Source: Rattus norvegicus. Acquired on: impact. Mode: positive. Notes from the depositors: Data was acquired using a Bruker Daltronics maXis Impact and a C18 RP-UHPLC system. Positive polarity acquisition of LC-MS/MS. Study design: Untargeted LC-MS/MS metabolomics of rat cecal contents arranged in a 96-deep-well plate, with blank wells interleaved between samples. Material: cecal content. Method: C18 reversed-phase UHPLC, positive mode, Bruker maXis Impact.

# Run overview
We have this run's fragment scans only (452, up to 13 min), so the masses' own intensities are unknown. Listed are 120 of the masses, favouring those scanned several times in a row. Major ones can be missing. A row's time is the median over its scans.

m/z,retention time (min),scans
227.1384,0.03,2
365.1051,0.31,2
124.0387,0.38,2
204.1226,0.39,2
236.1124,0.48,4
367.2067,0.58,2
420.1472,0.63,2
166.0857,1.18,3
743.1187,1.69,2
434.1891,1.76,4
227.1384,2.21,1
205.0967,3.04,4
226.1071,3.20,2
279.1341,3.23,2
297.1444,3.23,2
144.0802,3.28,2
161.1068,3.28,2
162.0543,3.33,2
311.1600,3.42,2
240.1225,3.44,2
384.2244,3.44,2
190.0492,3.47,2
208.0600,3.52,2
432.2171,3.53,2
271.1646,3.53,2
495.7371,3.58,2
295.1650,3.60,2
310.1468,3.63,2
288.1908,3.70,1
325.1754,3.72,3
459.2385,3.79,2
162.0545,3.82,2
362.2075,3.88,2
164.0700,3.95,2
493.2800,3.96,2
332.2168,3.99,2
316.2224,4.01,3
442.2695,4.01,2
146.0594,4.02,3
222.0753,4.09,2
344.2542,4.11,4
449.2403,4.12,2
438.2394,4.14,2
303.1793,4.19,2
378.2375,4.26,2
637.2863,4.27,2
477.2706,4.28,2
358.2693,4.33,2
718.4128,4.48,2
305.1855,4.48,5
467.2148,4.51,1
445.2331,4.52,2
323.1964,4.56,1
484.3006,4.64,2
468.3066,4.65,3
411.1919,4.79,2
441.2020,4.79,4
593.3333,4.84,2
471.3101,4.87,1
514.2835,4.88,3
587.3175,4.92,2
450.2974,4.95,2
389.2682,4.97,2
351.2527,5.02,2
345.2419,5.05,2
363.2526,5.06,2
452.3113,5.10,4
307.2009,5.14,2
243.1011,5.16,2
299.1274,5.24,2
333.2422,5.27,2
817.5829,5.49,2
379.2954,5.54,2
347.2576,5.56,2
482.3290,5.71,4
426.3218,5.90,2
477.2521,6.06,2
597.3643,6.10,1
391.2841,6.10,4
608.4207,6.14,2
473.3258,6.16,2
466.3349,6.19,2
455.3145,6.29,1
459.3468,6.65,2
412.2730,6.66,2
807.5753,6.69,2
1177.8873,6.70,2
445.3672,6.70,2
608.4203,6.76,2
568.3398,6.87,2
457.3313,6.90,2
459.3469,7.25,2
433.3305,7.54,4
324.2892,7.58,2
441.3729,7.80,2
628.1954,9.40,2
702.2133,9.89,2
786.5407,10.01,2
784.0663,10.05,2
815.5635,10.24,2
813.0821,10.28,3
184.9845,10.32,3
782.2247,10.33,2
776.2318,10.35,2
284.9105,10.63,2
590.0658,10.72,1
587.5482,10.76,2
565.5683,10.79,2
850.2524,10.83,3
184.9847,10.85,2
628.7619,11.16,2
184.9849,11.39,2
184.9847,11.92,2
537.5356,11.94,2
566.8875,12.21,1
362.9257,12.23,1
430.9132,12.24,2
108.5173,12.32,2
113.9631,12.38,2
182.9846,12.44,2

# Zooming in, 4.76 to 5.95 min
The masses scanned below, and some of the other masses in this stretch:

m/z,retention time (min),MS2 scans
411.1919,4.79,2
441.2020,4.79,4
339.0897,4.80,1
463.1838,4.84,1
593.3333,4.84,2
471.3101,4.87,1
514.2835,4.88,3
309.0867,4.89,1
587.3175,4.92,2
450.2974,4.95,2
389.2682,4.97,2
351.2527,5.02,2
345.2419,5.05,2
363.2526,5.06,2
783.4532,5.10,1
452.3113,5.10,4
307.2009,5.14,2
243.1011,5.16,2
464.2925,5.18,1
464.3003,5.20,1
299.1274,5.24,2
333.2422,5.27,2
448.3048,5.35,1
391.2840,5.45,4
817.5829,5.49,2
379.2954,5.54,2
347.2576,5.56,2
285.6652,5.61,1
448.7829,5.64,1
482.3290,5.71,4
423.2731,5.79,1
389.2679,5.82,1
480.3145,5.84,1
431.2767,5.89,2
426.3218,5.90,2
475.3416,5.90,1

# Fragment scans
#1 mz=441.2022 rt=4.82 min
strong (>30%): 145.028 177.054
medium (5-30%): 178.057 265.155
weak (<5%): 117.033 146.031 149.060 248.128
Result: Neutral formula C24H28N2O6 ([M+H]+); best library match Diferuloyl putrescine, SMILES COc1cc(C=CC(=O)NCCCCNC(=O)C=Cc2ccc(O)c(OC)c2)ccc1O. Class: Benzenoids > Phenols.
Assigned peaks:
  117.033 C8H5O+
  145.028 C9H5O2+
  149.060 C9H9O2+
  177.054 C10H9O3+ feruloyl acylium
  248.128 C14H18NO3+
  265.155 C14H21N2O3+

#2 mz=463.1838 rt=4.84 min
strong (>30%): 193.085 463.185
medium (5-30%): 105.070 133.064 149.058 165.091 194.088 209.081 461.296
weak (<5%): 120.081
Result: Appears at about the same time as scan 1, and together they fit one molecule, C24H28N2O6, as [M+H]+ there and [M+Na]+ here. Tentatively Diferuloyl putrescine, COc1cc(C=CC(=O)NCCCCNC(=O)C=Cc2ccc(O)c(OC)c2)ccc1O (C24H28N2O6, [M+Na]+). (p = 0.70). Likely class: Cinnamic acids and derivatives. This ion alone may not settle the call.
Assigned peaks:
  105.070 C8H9+
  120.081 C8H10N+
  133.064 C9H9O+
  149.058 C9H9O2+
  165.091 C10H13O2+
  193.085 C11H13O3+
  209.081 C11H13O4+
  463.185 C24H28N2NaO6+ (precursor)

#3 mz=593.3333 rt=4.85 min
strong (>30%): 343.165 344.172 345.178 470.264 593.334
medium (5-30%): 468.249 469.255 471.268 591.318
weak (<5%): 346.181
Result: Likely formula C33H44N4O6 ([M+H]+, ion C33H45N4O6+). (p = 0.88). Likely class: Tetrapyrroles and derivatives.
Assigned peaks:
  343.165 C19H23N2O4+
  469.255 C28H37O6+
  593.334 C33H45N4O6+ (precursor)
Ranked candidates for C33H44N4O6 [M+H]+:
  CCC1=C(C)C(=O)NC1CC1=NC(=Cc2[nH]c(CC3NC(=O)C(CC)C3C)c(C)c2CCC(=O)O)C(CCC(=O)O)=C1C (in silico), p=0.12
  CCC=C(C)C(Cc1[nH]c(C=C2N=C(CC3NC(=O)C(C)=C3CC)C(C)=C2CCC(=O)O)c(CCC(=O)O)c1C)NC=O, p=0.04
  something else, p=0.84

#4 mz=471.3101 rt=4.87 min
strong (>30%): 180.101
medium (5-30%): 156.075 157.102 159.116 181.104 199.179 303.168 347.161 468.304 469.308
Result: Small ions: 159.116 C12H15+. No formula scored well. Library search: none.

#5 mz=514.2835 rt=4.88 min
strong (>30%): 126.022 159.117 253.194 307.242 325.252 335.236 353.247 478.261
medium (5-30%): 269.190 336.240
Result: Likely formula C26H43NO7S ([M+H]+, ion C26H44NO7S+). (p = 0.95). Likely class: Steroids and steroid derivatives.
Assigned peaks:
  126.022 C2H8NO3S+
  159.117 C12H15+
  253.194 C19H25+
  269.190 C19H25O+
  325.252 C23H33O+
  335.236 C24H31O+
  478.261 C26H40NO5S+ loss of 2 H2O
Ranked candidates for C26H43NO7S [M+H]+:
  CC(=CCC(=O)NCCS(=O)(=O)O)C1CCC2C3C(O)C(O)C4CC(O)CCC4(C)C3CCC12C (in silico), p=0.17
  CC(=CCC(=O)NCCS(=O)(=O)O)C1CCC2C3C(O)CC4CC(O)CCC4(C)C3CC(O)C12C (in silico), p=0.04
  something else, p=0.79

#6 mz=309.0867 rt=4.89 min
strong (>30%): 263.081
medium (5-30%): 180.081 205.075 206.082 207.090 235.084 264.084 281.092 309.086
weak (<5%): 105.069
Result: [M+H]+ of C17H12N2O4, probably Flazin, O=C(O)c1cc2c([nH]c3ccccc32)c(-c2ccc(CO)o2)n1. (p = 0.81). Likely class: Harmala alkaloids.
Assigned peaks:
  180.081 C13H10N+
  205.075 C14H9N2+
  206.082 C14H10N2+•
  207.090 C14H11N2+
  263.081 C16H11N2O2+ loss of CH2O2
  281.092 C16H13N2O3+ loss of CO
  309.086 C17H13N2O4+ (precursor)
Ranked candidates for C17H12N2O4 [M+H]+:
  Flazin, O=C(O)c1cc2c([nH]c3ccccc32)c(-c2ccc(CO)o2)n1, p=0.81
  something else, p=0.19

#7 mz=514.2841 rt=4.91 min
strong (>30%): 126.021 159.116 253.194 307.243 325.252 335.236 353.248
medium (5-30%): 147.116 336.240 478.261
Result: Likely formula C26H43NO7S ([M+H]+, ion C26H44NO7S+). (p = 0.92). Likely class: Steroids and steroid derivatives.
Assigned peaks:
  126.021 C2H8NO3S+
  147.116 C11H15+
  159.116 C12H15+
  253.194 C19H25+
  307.243 C20H35S+
  335.236 C24H31O+
  478.261 C26H40NO5S+ loss of 2 H2O
Ranked candidates for C26H43NO7S [M+H]+:
  CC(=CCC(=O)NCCS(=O)(=O)O)C1CCC2C3C(O)C(O)C4CC(O)CCC4(C)C3CCC12C (in silico), p=0.20
  CC(C=CC(=O)NCCS(=O)(=O)O)C1CCC2C3C(O)CC4CC(O)CCC4(C)C3CC(O)C12C (in silico), p=0.03
  something else, p=0.77

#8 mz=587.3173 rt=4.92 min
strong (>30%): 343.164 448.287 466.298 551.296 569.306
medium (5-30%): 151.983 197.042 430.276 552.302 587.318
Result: Neutral losses: H2O to 569.306, 2 H2O to 551.296. Ranked ion formulas (unconfirmed): C29H51N2O6S2+, score 0.10. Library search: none.

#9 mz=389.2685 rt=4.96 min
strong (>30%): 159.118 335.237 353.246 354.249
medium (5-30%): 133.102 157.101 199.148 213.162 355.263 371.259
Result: Ion formula C24H37O4+; adduct and structure open. (p = 1.00). Likely class: Steroids and steroid derivatives.
Assigned peaks:
  133.102 C10H13+
  157.101 C12H13+
  199.148 C15H19+
  213.162 C16H21+
  335.237 C24H31O+ loss of 3 H2O
  353.246 C24H33O2+ loss of 2 H2O
  371.259 C24H35O3+ loss of H2O
Ranked candidates:
  3-Dehydrocholic acid, CC(CCC(=O)O)C1CCC2C3C(O)CC4CC(=O)CCC4(C)C3CC(O)C12C as [M+H-H2O]+, p=0.15
  3,12-Diketocholanic acid, CC(CCC(=O)O)C1CCC2C3CCC4CC(=O)CCC4(C)C3CC(=O)C12C as [M+H]+, p=0.07
  CC(CCC(=O)O)C1CCC2C3C(O)CC4(O)CC(O)CCC4(C)C3CC(O)C12C as [M+H-2H2O]+, p=0.05
  CC(CCC(=O)O)C1CCC2C3C(O)C(O)C4CC(O)CCC4(C)C3CC(O)C12C as [M+H-2H2O]+, p=0.04
  1beta-Hydroxycholic acid, CC(CCC(=O)O)C1CCC2C3C(O)CC4CC(O)CC(O)C4(C)C3CC(O)C12C as [M+H-2H2O]+, p=0.04
  something else, p=0.65

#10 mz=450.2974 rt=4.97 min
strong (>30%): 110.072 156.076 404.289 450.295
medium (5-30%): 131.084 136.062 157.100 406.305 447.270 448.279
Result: Best ion formula, uncertain: C24H40N3O5+. A better scan would help confirm this. (p = 0.74).
Assigned peaks:
  131.084 C10H11+
  136.062 C7H8N2O+•
  156.076 C6H10N3O2+
  157.100 C12H13+
  404.289 C23H38N3O3+ loss of CH2O2
  406.305 C23H40N3O3+ loss of CO2
  450.295 C24H40N3O5+ (precursor)

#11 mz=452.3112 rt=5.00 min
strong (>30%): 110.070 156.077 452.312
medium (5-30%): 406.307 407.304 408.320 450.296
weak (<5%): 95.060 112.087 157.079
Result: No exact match. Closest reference: *NC(Cc1ncc[nH]1)C(=O)O with * = one 18:2 acyl chain ([M+H]+ 418.3064), shifted by +34.0055 (+H2O2). (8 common, 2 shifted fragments) Formula C24H41N3O5, [M+H]+. Treat the relationship as a lead only.
Assigned peaks:
  95.060 C5H7N2+
  110.070 C5H8N3+
  112.087 C5H10N3+
  156.077 C6H10N3O2+
  406.307 C23H40N3O3+ loss of CH2O2
  452.312 C24H42N3O5+ (precursor)

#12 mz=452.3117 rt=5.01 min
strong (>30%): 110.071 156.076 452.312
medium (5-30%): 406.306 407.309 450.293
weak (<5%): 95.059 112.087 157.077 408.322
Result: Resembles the [M+H]+ spectrum of FA 18:2 amide of histidine (m/z 418.3064); the precursor differs by +H2O2. (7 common, 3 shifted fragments) That gives C24H41N3O5 ([M+H]+). Treat the relationship as a lead only.
Assigned peaks:
  95.059 C5H7N2+
  110.071 C5H8N3+
  112.087 C5H10N3+
  156.076 C6H10N3O2+
  406.306 C23H40N3O3+ loss of CH2O2
  452.312 C24H42N3O5+ (precursor)

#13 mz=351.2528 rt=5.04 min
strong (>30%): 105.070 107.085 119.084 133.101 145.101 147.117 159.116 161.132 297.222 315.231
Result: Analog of pregnenolone (CC(=O)C1CCC2C3CC=C4CC(O)CCC4(C)C3CCC12C); mass difference +34.0055, +H2O2. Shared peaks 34, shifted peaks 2. Formula C21H34O4, [M+H]+. The formula is firmer than the structure.
Assigned peaks:
  105.070 C8H9+
  107.085 C8H11+
  119.084 C9H11+
  133.101 C10H13+
  145.101 C11H13+
  147.117 C11H15+
  159.116 C12H15+
  161.132 C12H17+
  315.231 C21H31O2+ loss of 2 H2O

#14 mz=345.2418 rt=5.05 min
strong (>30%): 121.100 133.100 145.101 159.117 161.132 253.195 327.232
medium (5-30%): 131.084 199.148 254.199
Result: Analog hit: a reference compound | COC(=O)C1(C)CCCC2(C)C3CCC4CC3(CCC12)CC4C(=O)O | [M+H-H2O]+ | delta +14.0157 | +CH2. (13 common, 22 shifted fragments) Ion formula C22H33O3+. The formula is firmer than the structure.
Assigned peaks:
  121.100 C9H13+
  131.084 C10H11+
  133.100 C10H13+
  145.101 C11H13+
  159.117 C12H15+
  161.132 C12H17+
  253.195 C19H25+ loss of C3H8O3
  327.232 C22H31O2+ loss of H2O

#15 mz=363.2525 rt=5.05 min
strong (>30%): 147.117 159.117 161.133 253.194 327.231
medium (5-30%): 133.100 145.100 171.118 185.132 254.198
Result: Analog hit: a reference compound | CC(C=CC(=O)O)C1CCC2C3C(O)CC4CC(O)CCC4(C)C3CCC12C | [M+H]+ | delta -28.0313 | -C2H4. (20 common, 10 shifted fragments) Likely C22H34O4, observed as [M+H]+. The formula is firmer than the structure.
Assigned peaks:
  133.100 C10H13+
  145.100 C11H13+
  147.117 C11H15+
  159.117 C12H15+
  161.133 C12H17+
  185.132 C14H17+
  253.194 C19H25+
  327.231 C22H31O2+ loss of 2 H2O

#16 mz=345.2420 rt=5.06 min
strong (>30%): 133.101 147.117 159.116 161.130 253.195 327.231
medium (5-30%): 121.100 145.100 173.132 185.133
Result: Elutes with scan 15, and together they fit one molecule, C22H34O4, as [M+H]+ there and [M+H-H2O]+ here. That would make the ion C22H33O3+.
Assigned peaks:
  121.100 C9H13+
  133.101 C10H13+
  145.100 C11H13+
  147.117 C11H15+
  159.116 C12H15+
  173.132 C13H17+
  185.133 C14H17+
  253.195 C19H25+ loss of C3H8O3
  327.231 C22H31O2+ loss of H2O

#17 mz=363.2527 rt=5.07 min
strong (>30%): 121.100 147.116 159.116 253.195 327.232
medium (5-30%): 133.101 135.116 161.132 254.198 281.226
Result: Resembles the [M+H-H2O]+ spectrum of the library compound (COC(=O)CCC(C)C1CC(O)C2C3C(O)CC4CC(O)CCC4(C)C3CCC12C, m/z 405.2999); the precursor differs by -C3H6. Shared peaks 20, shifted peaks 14. That gives C22H35O4+. Treat the relationship as a lead only.
Assigned peaks:
  121.100 C9H13+
  133.101 C10H13+
  135.116 C10H15+
  147.116 C11H15+
  159.116 C12H15+
  161.132 C12H17+
  253.195 C19H25+
  327.232 C22H31O2+ loss of 2 H2O

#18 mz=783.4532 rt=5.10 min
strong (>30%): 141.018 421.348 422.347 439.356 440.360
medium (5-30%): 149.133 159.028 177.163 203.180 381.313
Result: Likely formula C41H66O14 ([M+H]+, ion C41H67O14+). (p = 0.93).
Assigned peaks:
  141.018 C6H5O4+
  149.133 C11H17+
  159.028 C6H7O5+
  177.163 C13H21+
  381.313 C27H41O+
  439.356 C30H47O2+

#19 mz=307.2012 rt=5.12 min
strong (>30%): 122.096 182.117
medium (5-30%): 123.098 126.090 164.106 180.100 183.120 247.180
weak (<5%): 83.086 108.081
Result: Best ion formula, uncertain: C17H27N2O3+. (p = 0.51).
Assigned peaks:
  83.086 C6H11+
  108.081 C7H10N+
  122.096 C8H12N+
  126.090 C7H12NO+
  164.106 C10H14NO+
  180.100 C10H14NO2+
  182.117 C10H16NO2+
  247.180 C15H23N2O+ loss of C2H4O2

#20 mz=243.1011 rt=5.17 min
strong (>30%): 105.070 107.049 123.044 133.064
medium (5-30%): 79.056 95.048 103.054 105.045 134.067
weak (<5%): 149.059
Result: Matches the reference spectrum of Equol. Formula C15H14O3, ion [M+H]+, structure Oc1ccc(C2COc3cc(O)ccc3C2)cc1. Compound class: Phenylpropanoids and polyketides > Isoflavonoids.
Assigned peaks:
  95.048 C6H7O+
  103.054 C8H7+
  105.070 C8H9+
  107.049 C7H7O+ hydroxybenzyl
  123.044 C7H7O2+
  133.064 C9H9O+
  149.059 C9H9O2+ loss of C6H6O

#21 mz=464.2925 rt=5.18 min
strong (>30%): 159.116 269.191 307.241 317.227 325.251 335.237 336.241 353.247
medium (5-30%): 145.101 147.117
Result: Small ions: 159.116 C12H15+, 147.117 C11H15+, 145.101 C11H13+. No formula scored well. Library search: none.

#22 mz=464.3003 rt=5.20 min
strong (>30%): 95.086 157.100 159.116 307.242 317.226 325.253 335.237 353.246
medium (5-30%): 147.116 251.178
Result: Ion formula C26H42NO6+; adduct and structure open. (p = 1.00). Likely class: Steroids and steroid derivatives.
Assigned peaks:
  95.086 C7H11+
  147.116 C11H15+
  157.100 C12H13+
  159.116 C12H15+
  251.178 C19H23+
  307.242 C23H31+
  317.226 C24H29+
  325.253 C23H33O+
  335.237 C24H31O+
  353.246 C24H33O2+

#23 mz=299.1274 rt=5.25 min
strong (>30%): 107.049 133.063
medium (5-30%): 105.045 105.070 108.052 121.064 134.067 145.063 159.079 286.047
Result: [M+H]+ of C18H18O4. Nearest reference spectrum Enterolactone, O=C1OCC(Cc2cccc(O)c2)C1Cc1cccc(O)c1; the fit is partial, so an isomer is as likely. Compound class: Lignans, neolignans and related compounds > Furanoid lignans.
Assigned peaks:
  105.070 C8H9+
  107.049 C7H7O+
  121.064 C8H9O+
  133.063 C9H9O+
  145.063 C10H9O+
  159.079 C11H11O+

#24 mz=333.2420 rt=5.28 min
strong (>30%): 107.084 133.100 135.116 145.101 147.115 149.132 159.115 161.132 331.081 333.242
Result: [M+H]+ of C21H32O3; a weak lead is Alfaxalone, CC(=O)C1CCC2C3CCC4CC(O)CCC4(C)C3C(=O)CC12C or something close to it. (p = 0.60). Likely class: Steroids and steroid derivatives.
Assigned peaks:
  107.084 C8H11+
  133.100 C10H13+
  135.116 C10H15+
  145.101 C11H13+
  147.115 C11H15+
  149.132 C11H17+
  161.132 C12H17+
  333.242 C21H33O3+ (precursor)
Ranked candidates for C21H32O3 [M+H]+:
  Alfaxalone, CC(=O)C1CCC2C3CCC4CC(O)CCC4(C)C3C(=O)CC12C, p=0.45
  CC(=O)C1CCC2C3CCC4CC(O)CCC4(C)C3C3OC3C12C, p=0.06
  something else, p=0.49

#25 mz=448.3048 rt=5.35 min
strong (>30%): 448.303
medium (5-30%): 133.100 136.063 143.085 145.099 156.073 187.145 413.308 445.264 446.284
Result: Best ion formula, uncertain: C26H42NO5+. A better scan would help confirm this.

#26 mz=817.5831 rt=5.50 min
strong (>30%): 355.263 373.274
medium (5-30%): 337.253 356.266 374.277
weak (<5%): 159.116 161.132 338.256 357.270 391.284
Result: Ion formula C48H81O10+; adduct and structure open. (p = 1.00). Likely class: Steroids and steroid derivatives.
Assigned peaks:
  159.116 C12H15+
  337.253 C24H33O+
  355.263 C24H35O2+
  373.274 C24H37O3+

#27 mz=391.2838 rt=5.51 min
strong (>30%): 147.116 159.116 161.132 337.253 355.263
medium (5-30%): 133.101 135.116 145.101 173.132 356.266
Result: Likely formula C24H38O4 ([M+H]+, ion C24H39O4+). (p = 0.81). Likely class: Steroids and steroid derivatives.
Assigned peaks:
  133.101 C10H13+
  135.116 C10H15+
  145.101 C11H13+
  147.116 C11H15+
  159.116 C12H15+
  161.132 C12H17+
  173.132 C13H17+
  337.253 C24H33O+ loss of 3 H2O
  355.263 C24H35O2+ loss of 2 H2O
Ranked candidates:
  CC(CCC(=O)O)C1CCC2C3CC(=O)C4CC(O)CCC4(C)C3CCC12C as [M+H]+, p=0.16
  3beta,7beta-Dihydroxychol-5-en-24-oic Acid, CC(CCC(=O)O)C1CCC2C3C(O)C=C4CC(O)CCC4(C)C3CCC12C as [M+H]+, p=0.06
  Muricholic acid, CC(CCC(=O)O)C1CCC2C3C(O)C(O)C4CC(O)CCC4(C)C3CCC12C as [M+H-H2O]+, p=0.04
  12alpha-hydroxy-3-oxo-5beta-cholan-24-oate, CC(CCC(=O)O)C1CCC2C3CCC4CC(=O)CCC4(C)C3CC(O)C12C as [M+H]+, p=0.04
  something else, p=0.70

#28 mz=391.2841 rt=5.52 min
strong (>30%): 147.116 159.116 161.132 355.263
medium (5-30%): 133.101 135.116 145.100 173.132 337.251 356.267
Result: Likely formula C24H38O4 ([M+H]+, ion C24H39O4+). (p = 0.81). Likely class: Steroids and steroid derivatives.
Assigned peaks:
  133.101 C10H13+
  135.116 C10H15+
  145.100 C11H13+
  147.116 C11H15+
  159.116 C12H15+
  161.132 C12H17+
  173.132 C13H17+
  337.251 C24H33O+ loss of 3 H2O
  355.263 C24H35O2+ loss of 2 H2O
Ranked candidates:
  CC(CCC(=O)O)C1CCC2C3CC(=O)C4CC(O)CCC4(C)C3CCC12C as [M+H]+, p=0.16
  3beta,7beta-Dihydroxychol-5-en-24-oic Acid, CC(CCC(=O)O)C1CCC2C3C(O)C=C4CC(O)CCC4(C)C3CCC12C as [M+H]+, p=0.06
  Muricholic acid, CC(CCC(=O)O)C1CCC2C3C(O)C(O)C4CC(O)CCC4(C)C3CCC12C as [M+H-H2O]+, p=0.04
  12alpha-hydroxy-3-oxo-5beta-cholan-24-oate, CC(CCC(=O)O)C1CCC2C3CCC4CC(=O)CCC4(C)C3CC(O)C12C as [M+H]+, p=0.04
  something else, p=0.70

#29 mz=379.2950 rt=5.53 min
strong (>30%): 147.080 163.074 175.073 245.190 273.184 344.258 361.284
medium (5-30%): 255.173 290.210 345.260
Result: Likely formula C22H38N2O3 ([M+H]+, ion C22H39N2O3+). (p = 0.77).
Assigned peaks:
  147.080 C10H11O+
  163.074 C10H11O2+
  175.073 C11H11O2+
  245.190 C17H25O+
  290.210 C18H28NO2+ loss of C4H11NO
  344.258 C22H34NO2+ loss of H2O + NH3
  361.284 C22H37N2O2+ loss of H2O

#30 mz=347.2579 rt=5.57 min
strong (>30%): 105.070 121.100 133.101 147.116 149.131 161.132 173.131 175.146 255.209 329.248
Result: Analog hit: a known compound | CC(C(O)CC(=O)O)C1CCC2C3C(O)CC4CC(O)CCC4(C)C3CCC12C | [M+H-2H2O]+ | delta -26.0157 | -C2H2. (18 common, 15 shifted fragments) That gives C22H35O3+. The formula is firmer than the structure.
Assigned peaks:
  105.070 C8H9+
  121.100 C9H13+
  133.101 C10H13+
  147.116 C11H15+
  149.131 C11H17+
  161.132 C12H17+
  173.131 C13H17+
  255.209 C19H27+ loss of C3H8O3
  329.248 C22H33O2+ loss of H2O

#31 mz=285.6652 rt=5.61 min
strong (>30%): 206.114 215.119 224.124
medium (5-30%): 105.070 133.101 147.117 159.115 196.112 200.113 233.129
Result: No formula scored well. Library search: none.

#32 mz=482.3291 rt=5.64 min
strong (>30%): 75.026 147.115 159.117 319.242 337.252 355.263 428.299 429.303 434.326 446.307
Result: Likely formula C27H47NO4S ([M+H]+, ion C27H48NO4S+). (p = 0.97). Likely class: Steroids and steroid derivatives.
Assigned peaks:
  75.026 C3H7S+
  147.115 C11H15+
  159.117 C12H15+
  428.299 C27H42NOS+ loss of 3 H2O
  429.303 C24H45O4S+ loss of C3H3N
  434.326 C26H44NO4+ loss of CH4S
  446.307 C27H44NO2S+ loss of 2 H2O
Ranked candidates for C27H47NO4S [M+H]+:
  CSCCNC(=O)CCC(C)C1CCC2C3C(O)C(O)C4CC(O)CCC4(C)C3CCC12C, p=0.47
  CSCCNC(=O)CCC(C)C1CCC2C3C(O)CC4CC(O)CCC4(C)C3CC(O)C12C, p=0.06
  something else, p=0.47

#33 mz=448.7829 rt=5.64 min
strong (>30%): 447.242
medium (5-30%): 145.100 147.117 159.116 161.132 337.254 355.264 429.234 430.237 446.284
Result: Small ions: 161.132 C12H17+, 159.116 C12H15+, 147.117 C11H15+, 145.100 C11H13+. No formula scored well. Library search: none.

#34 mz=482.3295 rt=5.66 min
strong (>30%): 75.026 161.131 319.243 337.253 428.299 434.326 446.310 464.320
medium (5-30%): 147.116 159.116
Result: Likely formula C27H47NO4S ([M+H]+, ion C27H48NO4S+). (p = 0.98). Likely class: Steroids and steroid derivatives.
Assigned peaks:
  75.026 C3H7S+
  147.116 C11H15+
  159.116 C12H15+
  161.131 C12H17+
  428.299 C27H42NOS+ loss of 3 H2O
  434.326 C26H44NO4+ loss of CH4S
  446.310 C27H44NO2S+ loss of 2 H2O
  464.320 C27H46NO3S+ loss of H2O
Ranked candidates for C27H47NO4S [M+H]+:
  CSCCNC(=O)CCC(C)C1CCC2C3C(O)C(O)C4CC(O)CCC4(C)C3CCC12C, p=0.47
  CSCCNC(=O)CCC(C)C1CCC2C3C(O)CC4CC(O)CCC4(C)C3CC(O)C12C, p=0.06
  something else, p=0.47

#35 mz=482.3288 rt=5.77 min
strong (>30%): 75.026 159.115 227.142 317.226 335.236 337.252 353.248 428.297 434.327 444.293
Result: Likely formula C27H47NO4S ([M+H]+, ion C27H48NO4S+). (p = 0.92). Likely class: Steroids and steroid derivatives. A better scan would help confirm this.
Assigned peaks:
  75.026 C3H7S+
  227.142 C16H19O+
  317.226 C24H29+
  335.236 C24H31O+
  337.252 C24H33O+
  428.297 C27H42NOS+ loss of 3 H2O
Ranked candidates for C27H47NO4S [M+H]+:
  CSCCNC(=O)CCC(C)C1CCC2C3C(O)C(O)C4CC(O)CCC4(C)C3CCC12C, p=0.43
  CSCCNC(=O)CCC(C)C1CCC2C3C(O)CC4CC(O)CCC4(C)C3CC(O)C12C, p=0.05
  something else, p=0.52

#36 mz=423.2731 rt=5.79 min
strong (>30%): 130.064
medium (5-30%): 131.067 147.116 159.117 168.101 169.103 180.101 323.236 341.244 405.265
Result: Ion formula C24H39O6+; adduct and structure open. A better scan would help confirm this. Much of the strong signal is not assigned to this ion.

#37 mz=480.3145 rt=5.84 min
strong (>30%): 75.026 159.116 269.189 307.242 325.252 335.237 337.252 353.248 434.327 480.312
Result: Tentatively CSCCNC(=O)CCC(C)C1CCC2C3C(=O)CC4CC(O)CCC4(C)C3CC(O)C12C (C27H45NO4S, [M+H]+). (p = 0.65). Likely class: Steroids and steroid derivatives. A better scan would help confirm this.
Assigned peaks:
  75.026 C3H7S+
  159.116 C12H15+
  269.189 C19H25O+
  307.242 C20H35S+
  325.252 C23H33O+
  434.327 C26H44NO4+ loss of CH2S
  480.312 C27H46NO4S+ (precursor)
Ranked candidates for C27H45NO4S [M+H]+:
  CSCCNC(=O)CCC(C)C1CCC2C3C(=O)CC4CC(O)CCC4(C)C3CC(O)C12C, p=0.65
  something else, p=0.35

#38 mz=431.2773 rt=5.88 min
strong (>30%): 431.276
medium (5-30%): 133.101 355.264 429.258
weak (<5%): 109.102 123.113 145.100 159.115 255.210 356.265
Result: Best ion formula, uncertain: C24H40NaO5+. (p = 0.87).
Assigned peaks:
  133.101 C10H13+
  145.100 C11H13+
  255.210 C19H27+
  355.264 C24H35O2+
  431.276 C24H40NaO5+ (precursor)

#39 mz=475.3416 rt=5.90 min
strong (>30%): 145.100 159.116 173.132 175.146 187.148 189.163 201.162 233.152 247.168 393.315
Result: Likely formula C29H46O5 ([M+H]+, ion C29H47O5+). (p = 0.90). Likely class: Prenol lipids.
Assigned peaks:
  145.100 C11H13+
  159.116 C12H15+
  173.132 C13H17+
  175.146 C13H19+
  187.148 C14H19+
  189.163 C14H21+
  201.162 C15H21+
  233.152 C15H21O2+
  247.168 C16H23O2+
  393.315 C28H41O+

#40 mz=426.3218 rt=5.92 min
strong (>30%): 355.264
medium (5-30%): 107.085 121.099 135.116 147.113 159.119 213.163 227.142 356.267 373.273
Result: Tentative: cholic acid (C24H40O5, [M+NH4]+), CC(CCC(=O)O)C1CCC2C3C(O)CC4CC(O)CCC4(C)C3CC(O)C12C, or a close isomer. Class: Lipids and lipid-like molecules > Steroids and steroid derivatives.
Assigned peaks:
  107.085 C8H11+
  135.116 C10H15+
  213.163 C16H21+
  227.142 C16H19O+
  355.264 C24H35O2+
  373.273 C24H37O3+ loss of 2 H2O + NH3

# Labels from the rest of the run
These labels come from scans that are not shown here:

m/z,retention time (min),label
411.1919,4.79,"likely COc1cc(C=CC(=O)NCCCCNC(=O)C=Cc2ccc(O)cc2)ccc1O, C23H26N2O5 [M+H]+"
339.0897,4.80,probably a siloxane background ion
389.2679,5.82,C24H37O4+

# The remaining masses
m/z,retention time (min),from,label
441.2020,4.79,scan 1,"putatively Diferuloyl putrescine, C24H28N2O6 [M+H]+"
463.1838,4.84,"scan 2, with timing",probably [M+Na]+ of the molecule that gives 441.2020 (putatively Diferuloyl putrescine)
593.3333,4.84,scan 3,probably C33H44N4O6 [M+H]+
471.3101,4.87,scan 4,not assigned
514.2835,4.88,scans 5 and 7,probably C26H43NO7S [M+H]+
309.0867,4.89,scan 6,"likely Flazin, C17H12N2O4 [M+H]+"
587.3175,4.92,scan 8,not assigned
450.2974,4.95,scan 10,tentatively C24H40N3O5+
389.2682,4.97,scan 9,C24H37O4+
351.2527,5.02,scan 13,probably C21H34O4 [M+H]+
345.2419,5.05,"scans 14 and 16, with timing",probably [M+H-H2O]+ of the molecule that gives 363.2526 (C22H34O4)
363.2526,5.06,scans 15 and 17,probably C22H34O4 [M+H]+
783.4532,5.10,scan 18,probably C41H66O14 [M+H]+
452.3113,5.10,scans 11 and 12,probably C24H41N3O5 [M+H]+
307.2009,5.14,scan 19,tentatively C17H27N2O3+
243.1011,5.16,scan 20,"putatively Equol, C15H14O3 [M+H]+"
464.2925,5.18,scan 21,not assigned
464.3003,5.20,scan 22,C26H42NO6+
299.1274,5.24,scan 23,"tentatively Enterolactone or an isomer, C18H18O4 [M+H]+"
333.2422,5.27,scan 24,"tentatively Alfaxalone or an isomer, C21H32O3 [M+H]+"
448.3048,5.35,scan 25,tentatively C26H42NO5+
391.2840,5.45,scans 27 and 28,probably C24H38O4 [M+H]+
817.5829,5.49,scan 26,C48H81O10+
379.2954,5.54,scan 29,probably C22H38N2O3 [M+H]+
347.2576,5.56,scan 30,C22H35O3+
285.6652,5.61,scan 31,not assigned
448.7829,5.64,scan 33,not assigned
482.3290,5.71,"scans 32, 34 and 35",probably C27H47NO4S [M+H]+
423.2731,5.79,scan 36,probably C24H39O6+ (the spectrum may be mixed)
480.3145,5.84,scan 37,"tentatively CSCCNC(=O)CCC(C)C1CCC2C3C(=O)CC4CC(O)CCC4(C)C3CC(O)C12C, C27H45NO4S [M+H]+"
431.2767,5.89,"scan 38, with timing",probably [M+Na]+ of the molecule that gives 426.3218 (tentatively cholic acid or an isomer)
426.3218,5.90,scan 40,"tentatively cholic acid or an isomer, C24H40O5 [M+NH4]+"
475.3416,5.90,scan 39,probably C29H46O5 [M+H]+

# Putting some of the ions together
- At 4.79 min, 2 masses probably come from one molecule, putatively Diferuloyl putrescine (C24H28N2O6): 441.2020 [M+H]+ and 463.1838 [M+Na]+.
- At 5.06 min, 2 masses probably come from one molecule, C22H34O4: 363.2526 [M+H]+ and 345.2419 [M+H-H2O]+.
- At 5.90 min, 2 masses probably come from one molecule, tentatively cholic acid or an isomer (C24H40O5): 426.3218 [M+NH4]+ and 431.2767 [M+Na]+.